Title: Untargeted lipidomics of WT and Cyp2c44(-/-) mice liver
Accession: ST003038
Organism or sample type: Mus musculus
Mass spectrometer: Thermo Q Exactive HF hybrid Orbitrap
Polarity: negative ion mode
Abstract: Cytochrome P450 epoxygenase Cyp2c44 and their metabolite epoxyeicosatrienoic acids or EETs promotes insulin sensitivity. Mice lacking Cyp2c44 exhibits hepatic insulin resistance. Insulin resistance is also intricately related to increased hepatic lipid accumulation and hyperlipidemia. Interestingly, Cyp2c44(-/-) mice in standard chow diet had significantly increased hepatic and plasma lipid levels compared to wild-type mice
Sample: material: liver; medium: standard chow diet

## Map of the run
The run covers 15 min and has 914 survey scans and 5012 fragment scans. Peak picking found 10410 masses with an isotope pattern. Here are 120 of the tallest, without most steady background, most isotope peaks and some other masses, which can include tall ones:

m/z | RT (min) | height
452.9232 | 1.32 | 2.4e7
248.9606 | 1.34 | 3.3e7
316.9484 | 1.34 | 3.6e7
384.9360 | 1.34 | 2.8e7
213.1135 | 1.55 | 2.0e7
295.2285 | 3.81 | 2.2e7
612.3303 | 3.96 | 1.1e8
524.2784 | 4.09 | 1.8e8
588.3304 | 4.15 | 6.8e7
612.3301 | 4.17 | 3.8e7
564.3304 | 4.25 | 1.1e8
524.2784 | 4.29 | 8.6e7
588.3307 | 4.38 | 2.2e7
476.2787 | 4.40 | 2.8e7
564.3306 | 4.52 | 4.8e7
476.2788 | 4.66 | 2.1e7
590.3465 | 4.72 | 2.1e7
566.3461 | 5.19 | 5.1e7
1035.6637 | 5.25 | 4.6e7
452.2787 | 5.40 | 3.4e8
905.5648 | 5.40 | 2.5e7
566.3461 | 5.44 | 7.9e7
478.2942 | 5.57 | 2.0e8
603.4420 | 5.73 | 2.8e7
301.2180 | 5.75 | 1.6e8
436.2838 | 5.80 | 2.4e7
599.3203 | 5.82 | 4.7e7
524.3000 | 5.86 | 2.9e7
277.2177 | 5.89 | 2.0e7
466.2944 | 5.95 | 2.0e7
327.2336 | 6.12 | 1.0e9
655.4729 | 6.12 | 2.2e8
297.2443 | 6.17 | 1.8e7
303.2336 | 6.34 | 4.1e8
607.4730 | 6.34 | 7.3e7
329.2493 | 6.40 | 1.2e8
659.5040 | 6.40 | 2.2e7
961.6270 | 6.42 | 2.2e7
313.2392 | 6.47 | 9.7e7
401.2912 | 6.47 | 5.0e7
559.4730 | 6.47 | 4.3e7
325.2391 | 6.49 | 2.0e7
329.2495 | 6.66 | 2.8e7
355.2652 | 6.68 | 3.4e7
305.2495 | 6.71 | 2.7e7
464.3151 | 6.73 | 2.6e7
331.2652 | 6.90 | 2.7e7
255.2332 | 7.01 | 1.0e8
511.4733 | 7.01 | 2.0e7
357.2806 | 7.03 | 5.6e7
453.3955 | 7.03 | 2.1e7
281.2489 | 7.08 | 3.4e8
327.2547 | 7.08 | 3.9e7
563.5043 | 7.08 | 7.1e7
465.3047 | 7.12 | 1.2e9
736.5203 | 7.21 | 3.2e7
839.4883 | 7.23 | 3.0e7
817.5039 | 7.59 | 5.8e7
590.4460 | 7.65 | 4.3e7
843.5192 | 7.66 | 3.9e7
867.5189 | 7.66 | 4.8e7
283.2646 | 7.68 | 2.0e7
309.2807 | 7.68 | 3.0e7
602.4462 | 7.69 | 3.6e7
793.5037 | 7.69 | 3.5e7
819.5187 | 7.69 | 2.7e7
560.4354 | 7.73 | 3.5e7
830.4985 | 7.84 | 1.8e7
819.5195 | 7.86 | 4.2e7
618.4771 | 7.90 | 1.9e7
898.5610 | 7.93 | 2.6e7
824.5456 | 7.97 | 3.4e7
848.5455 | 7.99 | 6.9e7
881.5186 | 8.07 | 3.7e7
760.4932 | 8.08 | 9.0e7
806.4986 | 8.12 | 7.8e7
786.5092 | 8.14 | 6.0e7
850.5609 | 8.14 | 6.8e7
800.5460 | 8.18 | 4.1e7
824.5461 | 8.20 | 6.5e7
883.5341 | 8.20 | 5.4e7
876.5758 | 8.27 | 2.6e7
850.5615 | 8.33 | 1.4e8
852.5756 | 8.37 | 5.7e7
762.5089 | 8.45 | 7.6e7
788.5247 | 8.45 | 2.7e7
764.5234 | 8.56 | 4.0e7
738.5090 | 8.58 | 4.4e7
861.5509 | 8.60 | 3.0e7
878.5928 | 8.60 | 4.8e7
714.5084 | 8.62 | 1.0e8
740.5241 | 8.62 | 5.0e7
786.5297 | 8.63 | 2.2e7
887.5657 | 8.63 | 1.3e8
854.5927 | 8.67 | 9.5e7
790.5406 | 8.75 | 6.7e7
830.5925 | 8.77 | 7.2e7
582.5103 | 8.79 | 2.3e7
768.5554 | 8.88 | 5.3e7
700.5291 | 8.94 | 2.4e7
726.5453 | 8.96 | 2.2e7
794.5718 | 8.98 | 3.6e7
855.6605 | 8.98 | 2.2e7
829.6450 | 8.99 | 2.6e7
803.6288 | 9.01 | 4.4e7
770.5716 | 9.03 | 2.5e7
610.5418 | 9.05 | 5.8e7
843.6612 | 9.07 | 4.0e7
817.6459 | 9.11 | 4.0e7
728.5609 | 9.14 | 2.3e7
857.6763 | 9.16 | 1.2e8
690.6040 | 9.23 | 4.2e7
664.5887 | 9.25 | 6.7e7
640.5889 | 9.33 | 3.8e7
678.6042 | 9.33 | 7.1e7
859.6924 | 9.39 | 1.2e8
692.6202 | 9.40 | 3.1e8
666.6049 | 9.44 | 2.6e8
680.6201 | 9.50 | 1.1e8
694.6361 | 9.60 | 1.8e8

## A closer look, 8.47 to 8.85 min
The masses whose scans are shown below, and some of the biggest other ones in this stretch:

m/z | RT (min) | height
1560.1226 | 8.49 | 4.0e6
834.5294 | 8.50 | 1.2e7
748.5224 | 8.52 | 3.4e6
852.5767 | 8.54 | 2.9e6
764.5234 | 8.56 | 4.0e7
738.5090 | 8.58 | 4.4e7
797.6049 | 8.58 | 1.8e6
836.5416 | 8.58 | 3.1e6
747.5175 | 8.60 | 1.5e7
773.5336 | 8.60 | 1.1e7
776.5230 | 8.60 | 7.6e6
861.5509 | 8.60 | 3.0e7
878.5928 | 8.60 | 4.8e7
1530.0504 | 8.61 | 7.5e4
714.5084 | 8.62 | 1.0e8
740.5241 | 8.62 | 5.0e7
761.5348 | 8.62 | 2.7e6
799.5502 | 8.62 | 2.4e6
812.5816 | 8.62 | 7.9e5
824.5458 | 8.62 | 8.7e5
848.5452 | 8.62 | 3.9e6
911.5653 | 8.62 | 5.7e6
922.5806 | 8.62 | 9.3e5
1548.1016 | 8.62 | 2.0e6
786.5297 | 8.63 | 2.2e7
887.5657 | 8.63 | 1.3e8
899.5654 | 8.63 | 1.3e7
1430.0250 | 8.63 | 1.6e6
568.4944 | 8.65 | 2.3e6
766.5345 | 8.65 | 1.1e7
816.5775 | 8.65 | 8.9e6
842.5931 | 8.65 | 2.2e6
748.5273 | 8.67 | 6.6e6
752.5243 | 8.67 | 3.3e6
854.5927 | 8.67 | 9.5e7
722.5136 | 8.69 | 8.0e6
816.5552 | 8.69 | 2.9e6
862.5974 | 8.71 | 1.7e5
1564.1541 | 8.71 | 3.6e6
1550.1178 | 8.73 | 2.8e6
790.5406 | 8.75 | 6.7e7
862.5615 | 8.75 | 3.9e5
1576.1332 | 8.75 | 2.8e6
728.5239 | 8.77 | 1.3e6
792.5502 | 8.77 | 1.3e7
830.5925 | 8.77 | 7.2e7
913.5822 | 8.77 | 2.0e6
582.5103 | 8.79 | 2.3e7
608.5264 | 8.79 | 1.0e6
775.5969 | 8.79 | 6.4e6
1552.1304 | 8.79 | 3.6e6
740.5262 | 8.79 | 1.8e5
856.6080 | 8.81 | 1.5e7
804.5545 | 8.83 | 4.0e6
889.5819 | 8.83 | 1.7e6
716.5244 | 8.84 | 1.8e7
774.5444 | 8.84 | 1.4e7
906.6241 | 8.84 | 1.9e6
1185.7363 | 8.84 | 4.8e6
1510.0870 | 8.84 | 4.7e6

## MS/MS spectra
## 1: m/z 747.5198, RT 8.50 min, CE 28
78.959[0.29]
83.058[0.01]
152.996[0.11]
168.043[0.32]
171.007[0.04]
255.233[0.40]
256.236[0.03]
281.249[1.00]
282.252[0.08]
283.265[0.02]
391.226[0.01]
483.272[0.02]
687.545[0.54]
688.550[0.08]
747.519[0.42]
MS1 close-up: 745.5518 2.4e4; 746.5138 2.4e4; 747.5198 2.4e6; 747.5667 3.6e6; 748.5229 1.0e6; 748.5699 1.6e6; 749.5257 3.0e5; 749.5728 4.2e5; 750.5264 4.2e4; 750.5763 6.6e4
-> Likely formula C40H77O10P ([M-H]-, ion C40H76O10P-). Estimated probability 0.98.
Peak formulas, by exact mass: 78.959 = O3P-; 152.996 = C3H6O5P-; 168.043 = C8H8O4-•; 255.233 = C16H31O2-; 281.249 = C18H33O2-; 747.519 = C40H76O10P- precursor

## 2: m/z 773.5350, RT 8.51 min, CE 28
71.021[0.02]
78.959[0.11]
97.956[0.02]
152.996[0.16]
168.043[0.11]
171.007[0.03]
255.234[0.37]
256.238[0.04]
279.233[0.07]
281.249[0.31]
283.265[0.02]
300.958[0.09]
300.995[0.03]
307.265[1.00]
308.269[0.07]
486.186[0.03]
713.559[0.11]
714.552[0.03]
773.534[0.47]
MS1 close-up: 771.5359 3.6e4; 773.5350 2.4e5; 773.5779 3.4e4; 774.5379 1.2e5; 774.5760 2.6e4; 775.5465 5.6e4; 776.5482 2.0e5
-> [M-H]- of PG 36:2, C42H79O10P (rule-based lipid annotation).
Peak formulas, by exact mass: 78.959 = O3P-; 152.996 = C3H6O5P-; 168.043 = C8H8O4-•; 255.234 = C16H31O2-; 279.233 = C18H31O2-; 281.249 = C18H33O2-; 307.265 = C20H35O2-; 773.534 = C42H78O10P- precursor

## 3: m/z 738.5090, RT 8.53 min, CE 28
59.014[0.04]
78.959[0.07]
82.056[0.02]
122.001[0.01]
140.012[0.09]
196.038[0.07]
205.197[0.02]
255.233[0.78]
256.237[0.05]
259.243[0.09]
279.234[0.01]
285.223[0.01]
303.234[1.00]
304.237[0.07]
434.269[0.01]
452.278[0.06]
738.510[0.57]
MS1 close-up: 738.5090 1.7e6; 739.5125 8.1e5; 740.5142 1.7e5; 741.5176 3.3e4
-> phosphatidylethanolamine; PE 16:0_20:4; C41H74NO8P; [M-H]-.
Peak formulas, by exact mass: 59.014 = C2H3O2-; 78.959 = O3P-; 140.012 = C2H7NO4P-; 196.038 = C5H11NO5P-; 255.233 = C16H31O2-; 259.243 = C19H31-; 303.234 = C20H31O2-; 452.278 = C21H43NO7P-; 738.510 = C41H73NO8P- precursor

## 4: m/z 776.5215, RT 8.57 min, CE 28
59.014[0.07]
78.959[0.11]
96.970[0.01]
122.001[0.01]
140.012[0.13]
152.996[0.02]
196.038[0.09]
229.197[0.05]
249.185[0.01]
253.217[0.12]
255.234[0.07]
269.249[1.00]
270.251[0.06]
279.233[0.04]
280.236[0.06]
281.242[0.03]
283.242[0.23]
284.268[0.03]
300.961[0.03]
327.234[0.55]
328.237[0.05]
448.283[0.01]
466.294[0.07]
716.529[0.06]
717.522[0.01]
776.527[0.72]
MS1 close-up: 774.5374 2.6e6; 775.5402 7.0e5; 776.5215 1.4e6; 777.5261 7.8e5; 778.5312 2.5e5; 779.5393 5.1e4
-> phosphatidylethanolamine; PE 17:0_22:6; C44H76NO8P; [M-H]-.
Peak formulas, by exact mass: 59.014 = C2H3O2-; 78.959 = O3P-; 140.012 = C2H7NO4P-; 196.038 = C5H11NO5P-; 229.197 = C17H25-; 253.217 = C16H29O2-; 255.234 = C16H31O2-; 269.249 = C17H33O2-; 279.233 = C18H31O2-; 283.242 = C21H31-; 327.234 = C22H31O2-; 466.294 = C22H45NO7P-; 776.527 = C44H75NO8P- precursor

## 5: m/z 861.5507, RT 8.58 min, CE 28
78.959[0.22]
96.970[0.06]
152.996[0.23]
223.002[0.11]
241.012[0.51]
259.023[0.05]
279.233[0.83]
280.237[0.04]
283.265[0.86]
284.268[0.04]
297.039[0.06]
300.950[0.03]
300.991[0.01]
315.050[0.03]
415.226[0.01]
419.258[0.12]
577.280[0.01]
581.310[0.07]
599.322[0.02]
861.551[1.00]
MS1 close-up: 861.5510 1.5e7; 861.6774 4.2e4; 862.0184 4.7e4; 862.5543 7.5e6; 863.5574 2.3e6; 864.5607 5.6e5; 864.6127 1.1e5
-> [M-H]- of PI 18:0_18:2, C45H83O13P (rule-based lipid annotation).
Peak formulas, by exact mass: 78.959 = O3P-; 96.970 = H2O4P-; 152.996 = C3H6O5P-; 223.002 = C6H8O7P-; 241.012 = C6H10O8P-; 259.023 = C6H12O9P-; 279.233 = C18H31O2-; 283.265 = C18H35O2-; 297.039 = C9H14O9P-; 581.310 = C27H50O11P-; 861.551 = C45H82O13P- precursor

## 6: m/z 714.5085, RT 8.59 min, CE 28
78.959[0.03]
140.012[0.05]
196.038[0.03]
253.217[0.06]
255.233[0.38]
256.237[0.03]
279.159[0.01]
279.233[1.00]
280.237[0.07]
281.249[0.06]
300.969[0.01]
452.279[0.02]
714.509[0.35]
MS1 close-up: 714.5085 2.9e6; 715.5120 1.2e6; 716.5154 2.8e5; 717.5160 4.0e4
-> phosphatidylethanolamine; PE 16:0_18:2; C39H74NO8P; [M-H]-.
Peak formulas, by exact mass: 140.012 = C2H7NO4P-; 253.217 = C16H29O2-; 255.233 = C16H31O2-; 279.233 = C18H31O2-; 281.249 = C18H33O2-; 714.509 = C39H73NO8P- precursor

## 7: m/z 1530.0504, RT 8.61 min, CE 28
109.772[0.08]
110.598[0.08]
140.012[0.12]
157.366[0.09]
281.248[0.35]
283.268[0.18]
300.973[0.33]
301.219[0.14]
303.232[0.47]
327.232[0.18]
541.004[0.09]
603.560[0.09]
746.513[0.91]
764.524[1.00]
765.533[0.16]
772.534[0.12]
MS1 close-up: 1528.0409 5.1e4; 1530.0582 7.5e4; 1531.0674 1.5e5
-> Tentative composition C86H151N2O16P2-. This ion alone may not settle the call. Much of the strong signal is not assigned to this ion.

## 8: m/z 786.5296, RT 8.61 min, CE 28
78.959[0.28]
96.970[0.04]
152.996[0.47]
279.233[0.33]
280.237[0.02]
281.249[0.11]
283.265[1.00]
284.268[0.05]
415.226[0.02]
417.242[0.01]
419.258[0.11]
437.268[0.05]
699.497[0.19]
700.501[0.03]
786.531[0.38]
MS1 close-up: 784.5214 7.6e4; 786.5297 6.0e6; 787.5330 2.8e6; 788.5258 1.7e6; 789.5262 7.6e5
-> phosphatidylserine; PS 36:2; C42H78NO10P; [M-H]-.
Peak formulas, by exact mass: 78.959 = O3P-; 152.996 = C3H6O5P-; 279.233 = C18H31O2-; 281.249 = C18H33O2-; 283.265 = C18H35O2-; 419.258 = C21H40O6P-; 437.268 = C21H42O7P-; 699.497 = C39H72O8P-; 786.531 = C42H77NO10P- precursor

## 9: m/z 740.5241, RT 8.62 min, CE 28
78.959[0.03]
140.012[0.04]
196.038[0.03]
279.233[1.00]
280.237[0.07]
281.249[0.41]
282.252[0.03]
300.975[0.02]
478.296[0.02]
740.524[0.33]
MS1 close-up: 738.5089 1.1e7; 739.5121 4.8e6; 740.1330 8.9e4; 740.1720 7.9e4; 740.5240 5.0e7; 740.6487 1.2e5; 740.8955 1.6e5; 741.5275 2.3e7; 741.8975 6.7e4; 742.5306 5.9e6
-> [M-H]- of PE 18:1_18:2, C41H76NO8P (rule-based lipid annotation).
Peak formulas, by exact mass: 140.012 = C2H7NO4P-; 279.233 = C18H31O2-; 281.249 = C18H33O2-; 740.524 = C41H75NO8P- precursor

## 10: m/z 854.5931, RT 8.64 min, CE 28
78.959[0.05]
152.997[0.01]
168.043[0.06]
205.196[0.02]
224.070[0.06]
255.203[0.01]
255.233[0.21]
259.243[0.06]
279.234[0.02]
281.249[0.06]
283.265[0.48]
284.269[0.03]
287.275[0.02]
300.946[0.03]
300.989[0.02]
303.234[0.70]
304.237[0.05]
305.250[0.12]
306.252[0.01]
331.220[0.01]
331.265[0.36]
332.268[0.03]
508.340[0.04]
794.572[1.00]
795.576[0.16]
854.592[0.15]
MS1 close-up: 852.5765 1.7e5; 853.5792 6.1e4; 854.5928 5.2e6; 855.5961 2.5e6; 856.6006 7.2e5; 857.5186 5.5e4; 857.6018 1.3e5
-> Lipid: PC 38:4 (C46H84NO8P, [M+HCOO]-).
Peak formulas, by exact mass: 78.959 = O3P-; 168.043 = C4H11NO4P-; 224.070 = C7H15NO5P-; 255.233 = C16H31O2-; 259.243 = C19H31-; 281.249 = C18H33O2-; 283.265 = C18H35O2-; 303.234 = C20H31O2-; 305.250 = C20H33O2-; 331.265 = C22H35O2-; 794.572 = C45H81NO8P-; 854.592 = C47H85NO10P- precursor

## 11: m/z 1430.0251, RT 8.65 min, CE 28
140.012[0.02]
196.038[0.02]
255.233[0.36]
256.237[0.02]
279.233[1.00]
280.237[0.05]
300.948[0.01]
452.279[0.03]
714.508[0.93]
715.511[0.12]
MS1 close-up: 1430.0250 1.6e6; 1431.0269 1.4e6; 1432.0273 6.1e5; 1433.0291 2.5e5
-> Elutes with scan 6, and together they fit one molecule, C39H74NO8P, as [M-H]- there and [2M-H]- here. The ion is then C78H147N2O16P2-.
Peak formulas, by exact mass: 255.233 = C16H31O2-; 279.233 = C18H31O2-

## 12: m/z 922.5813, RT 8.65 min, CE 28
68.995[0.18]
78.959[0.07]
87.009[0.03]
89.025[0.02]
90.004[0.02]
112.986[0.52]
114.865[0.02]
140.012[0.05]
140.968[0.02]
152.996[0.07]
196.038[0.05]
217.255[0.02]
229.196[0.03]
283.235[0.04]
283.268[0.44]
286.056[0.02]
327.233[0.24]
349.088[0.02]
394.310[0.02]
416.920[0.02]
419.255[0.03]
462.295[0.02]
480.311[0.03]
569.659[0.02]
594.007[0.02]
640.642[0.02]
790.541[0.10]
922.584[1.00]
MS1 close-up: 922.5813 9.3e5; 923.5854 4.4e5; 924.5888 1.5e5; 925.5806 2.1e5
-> Tentative composition C48H86NNaO12P-. This ion alone may not settle the call. Estimated probability 0.84.
Peak formulas, by exact mass: 68.995 = CH2NaO2-; 78.959 = O3P-; 87.009 = C3H3O3-; 89.025 = C3H5O3-; 112.986 = C2H2NaO4-; 229.196 = C17H25-; 327.233 = C22H31O2-; 419.255 = C19H41NaO6P-; 922.584 = C48H86NNaO12P- precursor

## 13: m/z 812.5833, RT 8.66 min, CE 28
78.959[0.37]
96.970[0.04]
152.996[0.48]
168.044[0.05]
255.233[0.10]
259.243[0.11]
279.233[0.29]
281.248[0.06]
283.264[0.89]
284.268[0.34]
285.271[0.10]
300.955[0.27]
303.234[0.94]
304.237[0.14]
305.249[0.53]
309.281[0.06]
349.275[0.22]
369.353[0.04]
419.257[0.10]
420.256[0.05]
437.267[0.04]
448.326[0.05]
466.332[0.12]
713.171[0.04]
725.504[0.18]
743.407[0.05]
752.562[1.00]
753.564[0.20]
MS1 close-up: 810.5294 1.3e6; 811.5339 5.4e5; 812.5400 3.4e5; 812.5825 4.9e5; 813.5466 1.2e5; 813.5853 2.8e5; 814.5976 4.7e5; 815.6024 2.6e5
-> Likely formula C44H82NO7P ([M+HCOO]-, ion C45H83NO9P-). Estimated probability 0.91.
Peak formulas, by exact mass: 78.959 = O3P-; 96.970 = H2O4P-; 152.996 = C3H6O5P-; 168.044 = C4H11NO4P-; 255.233 = C16H31O2-; 259.243 = C19H31-; 279.233 = C18H31O2-; 281.248 = C18H33O2-; 283.264 = C18H35O2-; 303.234 = C20H31O2-; 305.249 = C20H33O2-; 309.281 = C20H37O2-; 349.275 = C22H37O3-; 419.257 = C21H40O6P-; 420.256 = C27H34NO3-; 437.267 = C21H42O7P-; 466.332 = C23H49NO6P-; 725.504 = C40H72NO8P-•; 752.562 = C43H79NO7P-

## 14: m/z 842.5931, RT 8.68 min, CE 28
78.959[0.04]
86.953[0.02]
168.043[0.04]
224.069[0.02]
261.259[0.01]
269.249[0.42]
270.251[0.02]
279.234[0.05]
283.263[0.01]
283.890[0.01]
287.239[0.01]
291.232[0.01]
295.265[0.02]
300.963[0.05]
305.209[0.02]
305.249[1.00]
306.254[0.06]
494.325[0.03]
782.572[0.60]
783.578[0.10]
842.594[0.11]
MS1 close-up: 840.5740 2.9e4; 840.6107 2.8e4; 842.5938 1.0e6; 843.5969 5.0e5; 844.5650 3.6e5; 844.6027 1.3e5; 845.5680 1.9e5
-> Lipid: PC 17:0_20:3 (C45H84NO8P, [M+HCOO]-).
Peak formulas, by exact mass: 168.043 = C4H11NO4P-; 269.249 = C17H33O2-; 279.234 = C18H31O2-; 305.249 = C20H33O2-; 782.572 = C44H81NO8P-; 842.594 = C46H85NO10P- precursor

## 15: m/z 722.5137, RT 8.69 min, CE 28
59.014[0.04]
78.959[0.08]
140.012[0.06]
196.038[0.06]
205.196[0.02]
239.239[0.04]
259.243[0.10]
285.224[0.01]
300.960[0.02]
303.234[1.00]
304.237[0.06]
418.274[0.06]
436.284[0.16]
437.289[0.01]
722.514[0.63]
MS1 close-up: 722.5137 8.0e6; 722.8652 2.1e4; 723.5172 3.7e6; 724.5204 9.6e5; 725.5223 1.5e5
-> Composition C41H73NO7P-; not identified further. Estimated probability 1.00.
Peak formulas, by exact mass: 78.959 = O3P-; 140.012 = C2H7NO4P-; 196.038 = C5H11NO5P-; 259.243 = C19H31-; 303.234 = C20H31O2-; 418.274 = C21H41NO5P-; 436.284 = C21H43NO6P-; 722.514 = C41H73NO7P- precursor

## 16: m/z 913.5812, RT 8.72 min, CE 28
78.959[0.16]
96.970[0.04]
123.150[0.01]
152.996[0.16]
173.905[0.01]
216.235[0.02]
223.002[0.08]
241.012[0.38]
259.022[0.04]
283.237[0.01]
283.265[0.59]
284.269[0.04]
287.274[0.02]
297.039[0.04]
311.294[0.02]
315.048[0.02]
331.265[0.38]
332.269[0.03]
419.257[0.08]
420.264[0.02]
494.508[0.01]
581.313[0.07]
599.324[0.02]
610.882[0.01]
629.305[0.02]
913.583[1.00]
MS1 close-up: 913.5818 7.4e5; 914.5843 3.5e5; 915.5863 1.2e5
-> Level 3: PI 18:0_22:4 | C49H87O13P | [M-H]-.
Peak formulas, by exact mass: 78.959 = O3P-; 96.970 = H2O4P-; 152.996 = C3H6O5P-; 223.002 = C6H8O7P-; 241.012 = C6H10O8P-; 259.022 = C6H12O9P-; 283.265 = C18H35O2-; 297.039 = C9H14O9P-; 315.048 = C9H16O10P-; 331.265 = C22H35O2-; 419.257 = C21H40O6P-; 913.583 = C49H86O13P- precursor

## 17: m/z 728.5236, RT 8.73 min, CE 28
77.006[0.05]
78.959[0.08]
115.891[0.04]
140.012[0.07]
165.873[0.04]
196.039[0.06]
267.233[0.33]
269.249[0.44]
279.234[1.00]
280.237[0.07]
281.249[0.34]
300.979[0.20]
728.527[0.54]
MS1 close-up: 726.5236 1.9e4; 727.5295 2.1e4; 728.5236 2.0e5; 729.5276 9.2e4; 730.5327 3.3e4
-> Lipid: PE 35:2 (C40H76NO8P, [M-H]-).
Peak formulas, by exact mass: 78.959 = O3P-; 140.012 = C2H7NO4P-; 196.039 = C5H11NO5P-; 267.233 = C17H31O2-; 269.249 = C17H33O2-; 279.234 = C18H31O2-; 281.249 = C18H33O2-; 728.527 = C40H75NO8P- precursor

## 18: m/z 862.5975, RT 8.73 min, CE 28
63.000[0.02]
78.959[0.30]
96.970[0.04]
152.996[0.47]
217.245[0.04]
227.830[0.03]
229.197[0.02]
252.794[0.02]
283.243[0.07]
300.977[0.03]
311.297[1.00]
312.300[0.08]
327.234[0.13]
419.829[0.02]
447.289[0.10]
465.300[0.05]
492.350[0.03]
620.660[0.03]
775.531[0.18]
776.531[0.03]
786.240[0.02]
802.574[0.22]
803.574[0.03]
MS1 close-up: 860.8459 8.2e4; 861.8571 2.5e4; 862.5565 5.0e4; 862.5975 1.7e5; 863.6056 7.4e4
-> Tentative composition C49H85NO9P-. Estimated probability 0.77. Likely class: Glycerophospholipids.
Peak formulas, by exact mass: 78.959 = O3P-; 152.996 = C3H6O5P-; 283.243 = C21H31-; 311.297 = C20H39O2-; 327.234 = C22H31O2-; 447.289 = C23H44O6P-; 775.531 = C45H76O8P-; 802.574 = C47H81NO7P-

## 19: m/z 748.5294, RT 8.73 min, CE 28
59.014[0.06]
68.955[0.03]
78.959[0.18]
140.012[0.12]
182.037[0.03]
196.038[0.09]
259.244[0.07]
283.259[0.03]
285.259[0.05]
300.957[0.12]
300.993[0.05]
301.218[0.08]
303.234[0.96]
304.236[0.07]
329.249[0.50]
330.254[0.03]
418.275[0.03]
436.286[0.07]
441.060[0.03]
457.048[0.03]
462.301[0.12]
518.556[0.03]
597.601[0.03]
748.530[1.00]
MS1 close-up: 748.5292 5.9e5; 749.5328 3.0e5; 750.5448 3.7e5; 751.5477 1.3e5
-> Likely formula C43H76NO7P ([M-H]-, ion C43H75NO7P-). Estimated probability 0.96.
Peak formulas, by exact mass: 59.014 = C2H3O2-; 78.959 = O3P-; 140.012 = C2H7NO4P-; 196.038 = C5H11NO5P-; 259.244 = C19H31-; 285.259 = C21H33-; 301.218 = C20H29O2-; 303.234 = C20H31O2-; 329.249 = C22H33O2-; 462.301 = C23H45NO6P-; 748.530 = C43H75NO7P- precursor

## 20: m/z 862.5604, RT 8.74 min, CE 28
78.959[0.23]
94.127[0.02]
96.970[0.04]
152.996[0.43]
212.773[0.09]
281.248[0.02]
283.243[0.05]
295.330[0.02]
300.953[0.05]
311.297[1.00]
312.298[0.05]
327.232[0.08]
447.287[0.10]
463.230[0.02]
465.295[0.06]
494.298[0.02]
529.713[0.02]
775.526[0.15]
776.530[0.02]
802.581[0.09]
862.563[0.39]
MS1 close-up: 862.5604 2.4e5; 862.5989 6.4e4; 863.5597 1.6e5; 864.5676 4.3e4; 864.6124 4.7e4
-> phosphatidylserine; PS 20:0_22:6; C48H82NO10P; [M-H]-.
Peak formulas, by exact mass: 78.959 = O3P-; 152.996 = C3H6O5P-; 283.243 = C21H31-; 311.297 = C20H39O2-; 327.232 = C15H36O5P-; 775.526 = C45H76O8P-; 862.563 = C48H81NO10P- precursor

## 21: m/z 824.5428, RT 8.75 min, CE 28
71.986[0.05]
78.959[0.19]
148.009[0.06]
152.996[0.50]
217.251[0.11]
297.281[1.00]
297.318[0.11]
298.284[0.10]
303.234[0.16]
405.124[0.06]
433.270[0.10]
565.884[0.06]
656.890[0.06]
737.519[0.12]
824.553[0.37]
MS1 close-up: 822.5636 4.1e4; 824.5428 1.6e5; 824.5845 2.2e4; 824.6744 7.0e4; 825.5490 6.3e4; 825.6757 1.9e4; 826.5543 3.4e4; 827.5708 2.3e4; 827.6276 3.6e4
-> PS 19:0_20:4, C45H80NO10P, [M-H]-; phosphatidylserine by its class-specific fragments.
Peak formulas, by exact mass: 78.959 = O3P-; 152.996 = C3H6O5P-; 297.281 = C19H37O2-; 297.318 = C20H41O-; 303.234 = C20H31O2-; 824.553 = C45H79NO10P- precursor

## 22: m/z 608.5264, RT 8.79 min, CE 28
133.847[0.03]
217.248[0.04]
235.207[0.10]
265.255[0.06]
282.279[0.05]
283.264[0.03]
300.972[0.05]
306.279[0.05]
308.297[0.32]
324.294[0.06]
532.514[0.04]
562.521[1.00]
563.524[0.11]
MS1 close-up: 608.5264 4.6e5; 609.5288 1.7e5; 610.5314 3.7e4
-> Composition C37H70NO5-; not identified further. Estimated probability 1.00.
Peak formulas, by exact mass: 235.207 = C16H27O-; 265.255 = C18H33O-; 308.297 = C20H38NO-; 562.521 = C36H68NO3-

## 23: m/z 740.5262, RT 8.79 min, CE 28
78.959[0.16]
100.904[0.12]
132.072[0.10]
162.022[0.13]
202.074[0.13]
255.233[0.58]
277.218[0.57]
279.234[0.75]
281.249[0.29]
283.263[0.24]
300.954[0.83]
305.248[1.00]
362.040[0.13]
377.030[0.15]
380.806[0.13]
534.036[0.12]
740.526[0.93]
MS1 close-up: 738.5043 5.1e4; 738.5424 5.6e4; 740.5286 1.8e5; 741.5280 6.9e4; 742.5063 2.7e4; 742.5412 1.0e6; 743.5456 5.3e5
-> Likely formula C41H76NO8P ([M-H]-, ion C41H75NO8P-). Estimated probability 1.00.
Peak formulas, by exact mass: 78.959 = O3P-; 255.233 = C16H31O2-; 277.218 = C18H29O2-; 279.234 = C18H31O2-; 281.249 = C18H33O2-; 305.248 = C20H33O2-; 740.526 = C41H75NO8P- precursor

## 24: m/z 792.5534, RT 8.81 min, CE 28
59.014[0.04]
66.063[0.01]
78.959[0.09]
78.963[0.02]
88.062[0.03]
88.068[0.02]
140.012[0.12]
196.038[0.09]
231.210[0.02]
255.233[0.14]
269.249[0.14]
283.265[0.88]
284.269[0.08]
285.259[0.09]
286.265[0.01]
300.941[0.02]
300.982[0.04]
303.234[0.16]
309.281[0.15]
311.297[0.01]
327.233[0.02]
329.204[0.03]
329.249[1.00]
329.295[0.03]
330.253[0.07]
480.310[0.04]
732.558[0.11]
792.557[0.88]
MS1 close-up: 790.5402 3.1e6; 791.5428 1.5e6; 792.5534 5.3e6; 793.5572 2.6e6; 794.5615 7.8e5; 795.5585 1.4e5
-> Lipid: PE 18:0_22:5 (C45H80NO8P, [M-H]-). Chain lengths come from the fragments; sn-positions and double-bond positions are open.
Peak formulas, by exact mass: 59.014 = C2H3O2-; 78.959 = O3P-; 140.012 = C2H7NO4P-; 196.038 = C5H11NO5P-; 255.233 = C16H31O2-; 269.249 = C17H33O2-; 283.265 = C18H35O2-; 285.259 = C21H33-; 303.234 = C20H31O2-; 309.281 = C20H37O2-; 329.249 = C22H33O2-; 480.310 = C23H47NO7P-; 792.557 = C45H79NO8P- precursor

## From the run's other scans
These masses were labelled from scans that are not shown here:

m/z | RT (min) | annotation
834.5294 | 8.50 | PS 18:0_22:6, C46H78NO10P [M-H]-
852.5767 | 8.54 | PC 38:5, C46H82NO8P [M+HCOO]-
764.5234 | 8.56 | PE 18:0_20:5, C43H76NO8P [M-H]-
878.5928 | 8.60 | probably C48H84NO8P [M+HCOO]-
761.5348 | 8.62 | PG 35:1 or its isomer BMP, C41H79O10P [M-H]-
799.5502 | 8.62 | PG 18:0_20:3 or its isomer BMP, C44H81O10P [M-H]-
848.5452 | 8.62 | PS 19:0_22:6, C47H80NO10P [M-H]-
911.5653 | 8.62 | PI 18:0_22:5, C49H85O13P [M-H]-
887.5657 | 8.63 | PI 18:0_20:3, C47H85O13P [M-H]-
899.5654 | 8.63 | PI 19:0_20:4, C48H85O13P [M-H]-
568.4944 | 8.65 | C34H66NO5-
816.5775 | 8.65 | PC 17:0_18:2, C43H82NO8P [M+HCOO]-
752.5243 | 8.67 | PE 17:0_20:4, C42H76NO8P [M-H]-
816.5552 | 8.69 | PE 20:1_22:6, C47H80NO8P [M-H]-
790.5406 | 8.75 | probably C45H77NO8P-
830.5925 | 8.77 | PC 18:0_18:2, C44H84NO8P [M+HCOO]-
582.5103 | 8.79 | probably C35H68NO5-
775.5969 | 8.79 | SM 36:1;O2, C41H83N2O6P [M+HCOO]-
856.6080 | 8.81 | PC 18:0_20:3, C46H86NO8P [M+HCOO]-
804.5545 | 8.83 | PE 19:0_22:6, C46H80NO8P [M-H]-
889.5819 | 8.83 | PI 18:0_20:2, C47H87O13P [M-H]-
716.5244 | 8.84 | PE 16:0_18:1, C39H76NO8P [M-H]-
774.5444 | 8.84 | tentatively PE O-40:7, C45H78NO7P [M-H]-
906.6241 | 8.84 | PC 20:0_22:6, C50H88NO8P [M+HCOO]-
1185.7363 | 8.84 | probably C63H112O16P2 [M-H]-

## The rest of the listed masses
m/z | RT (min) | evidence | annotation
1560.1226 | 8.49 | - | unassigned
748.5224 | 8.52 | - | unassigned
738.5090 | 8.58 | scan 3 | PE 16:0_20:4, C41H74NO8P [M-H]-
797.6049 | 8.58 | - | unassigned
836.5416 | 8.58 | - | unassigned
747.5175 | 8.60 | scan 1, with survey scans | probably an isotope peak of 746.5135, and not the ion that its scan alone suggests
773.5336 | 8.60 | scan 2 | PG 36:2 or its isomer BMP, C42H79O10P [M-H]-
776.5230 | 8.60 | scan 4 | PE 17:0_22:6, C44H76NO8P [M-H]-
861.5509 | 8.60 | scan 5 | PI 18:0_18:2, C45H83O13P [M-H]-
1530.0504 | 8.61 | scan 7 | tentatively C86H151N2O16P2- (the spectrum may be mixed)
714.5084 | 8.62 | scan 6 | PE 16:0_18:2, C39H74NO8P [M-H]-
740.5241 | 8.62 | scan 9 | PE 18:1_18:2, C41H76NO8P [M-H]-
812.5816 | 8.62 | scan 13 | probably C44H82NO7P [M+HCOO]-
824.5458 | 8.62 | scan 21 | PS 19:0_20:4, C45H80NO10P [M-H]-
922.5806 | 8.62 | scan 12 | tentatively C48H86NNaO12P-
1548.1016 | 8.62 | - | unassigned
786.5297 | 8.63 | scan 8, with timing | PS 36:2, C42H78NO10P [M-H]-, though it may just be [M+HCOO]- of the molecule that gives 740.5241 (PE 18:1_18:2)
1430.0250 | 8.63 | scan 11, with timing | probably [2M-H]- of the molecule that gives 714.5084 (PE 16:0_18:2)
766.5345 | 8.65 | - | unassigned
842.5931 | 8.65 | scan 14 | PC 17:0_20:3, C45H84NO8P [M+HCOO]-
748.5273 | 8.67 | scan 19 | probably C43H76NO7P [M-H]-
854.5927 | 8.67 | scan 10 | PC 38:4, C46H84NO8P [M+HCOO]-
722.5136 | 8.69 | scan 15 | C41H73NO7P-
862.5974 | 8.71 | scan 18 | tentatively C49H85NO9P-
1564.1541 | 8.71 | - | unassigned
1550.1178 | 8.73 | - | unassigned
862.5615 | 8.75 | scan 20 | PS 20:0_22:6, C48H82NO10P [M-H]-
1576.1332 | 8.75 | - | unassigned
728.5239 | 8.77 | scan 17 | PE 35:2, C40H76NO8P [M-H]-
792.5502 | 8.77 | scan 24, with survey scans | probably an isotope peak of 790.5406, and not the ion that its scan alone suggests
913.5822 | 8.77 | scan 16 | PI 18:0_22:4, C49H87O13P [M-H]-
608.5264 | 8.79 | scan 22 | C37H70NO5-
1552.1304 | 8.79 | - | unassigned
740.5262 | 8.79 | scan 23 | probably C41H76NO8P [M-H]-
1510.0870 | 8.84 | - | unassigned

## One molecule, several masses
- At 8.62 min, 2 masses probably come from one molecule, PE 16:0_18:2 (C39H74NO8P): 714.5084 [M-H]- and 1430.0250 [2M-H]-.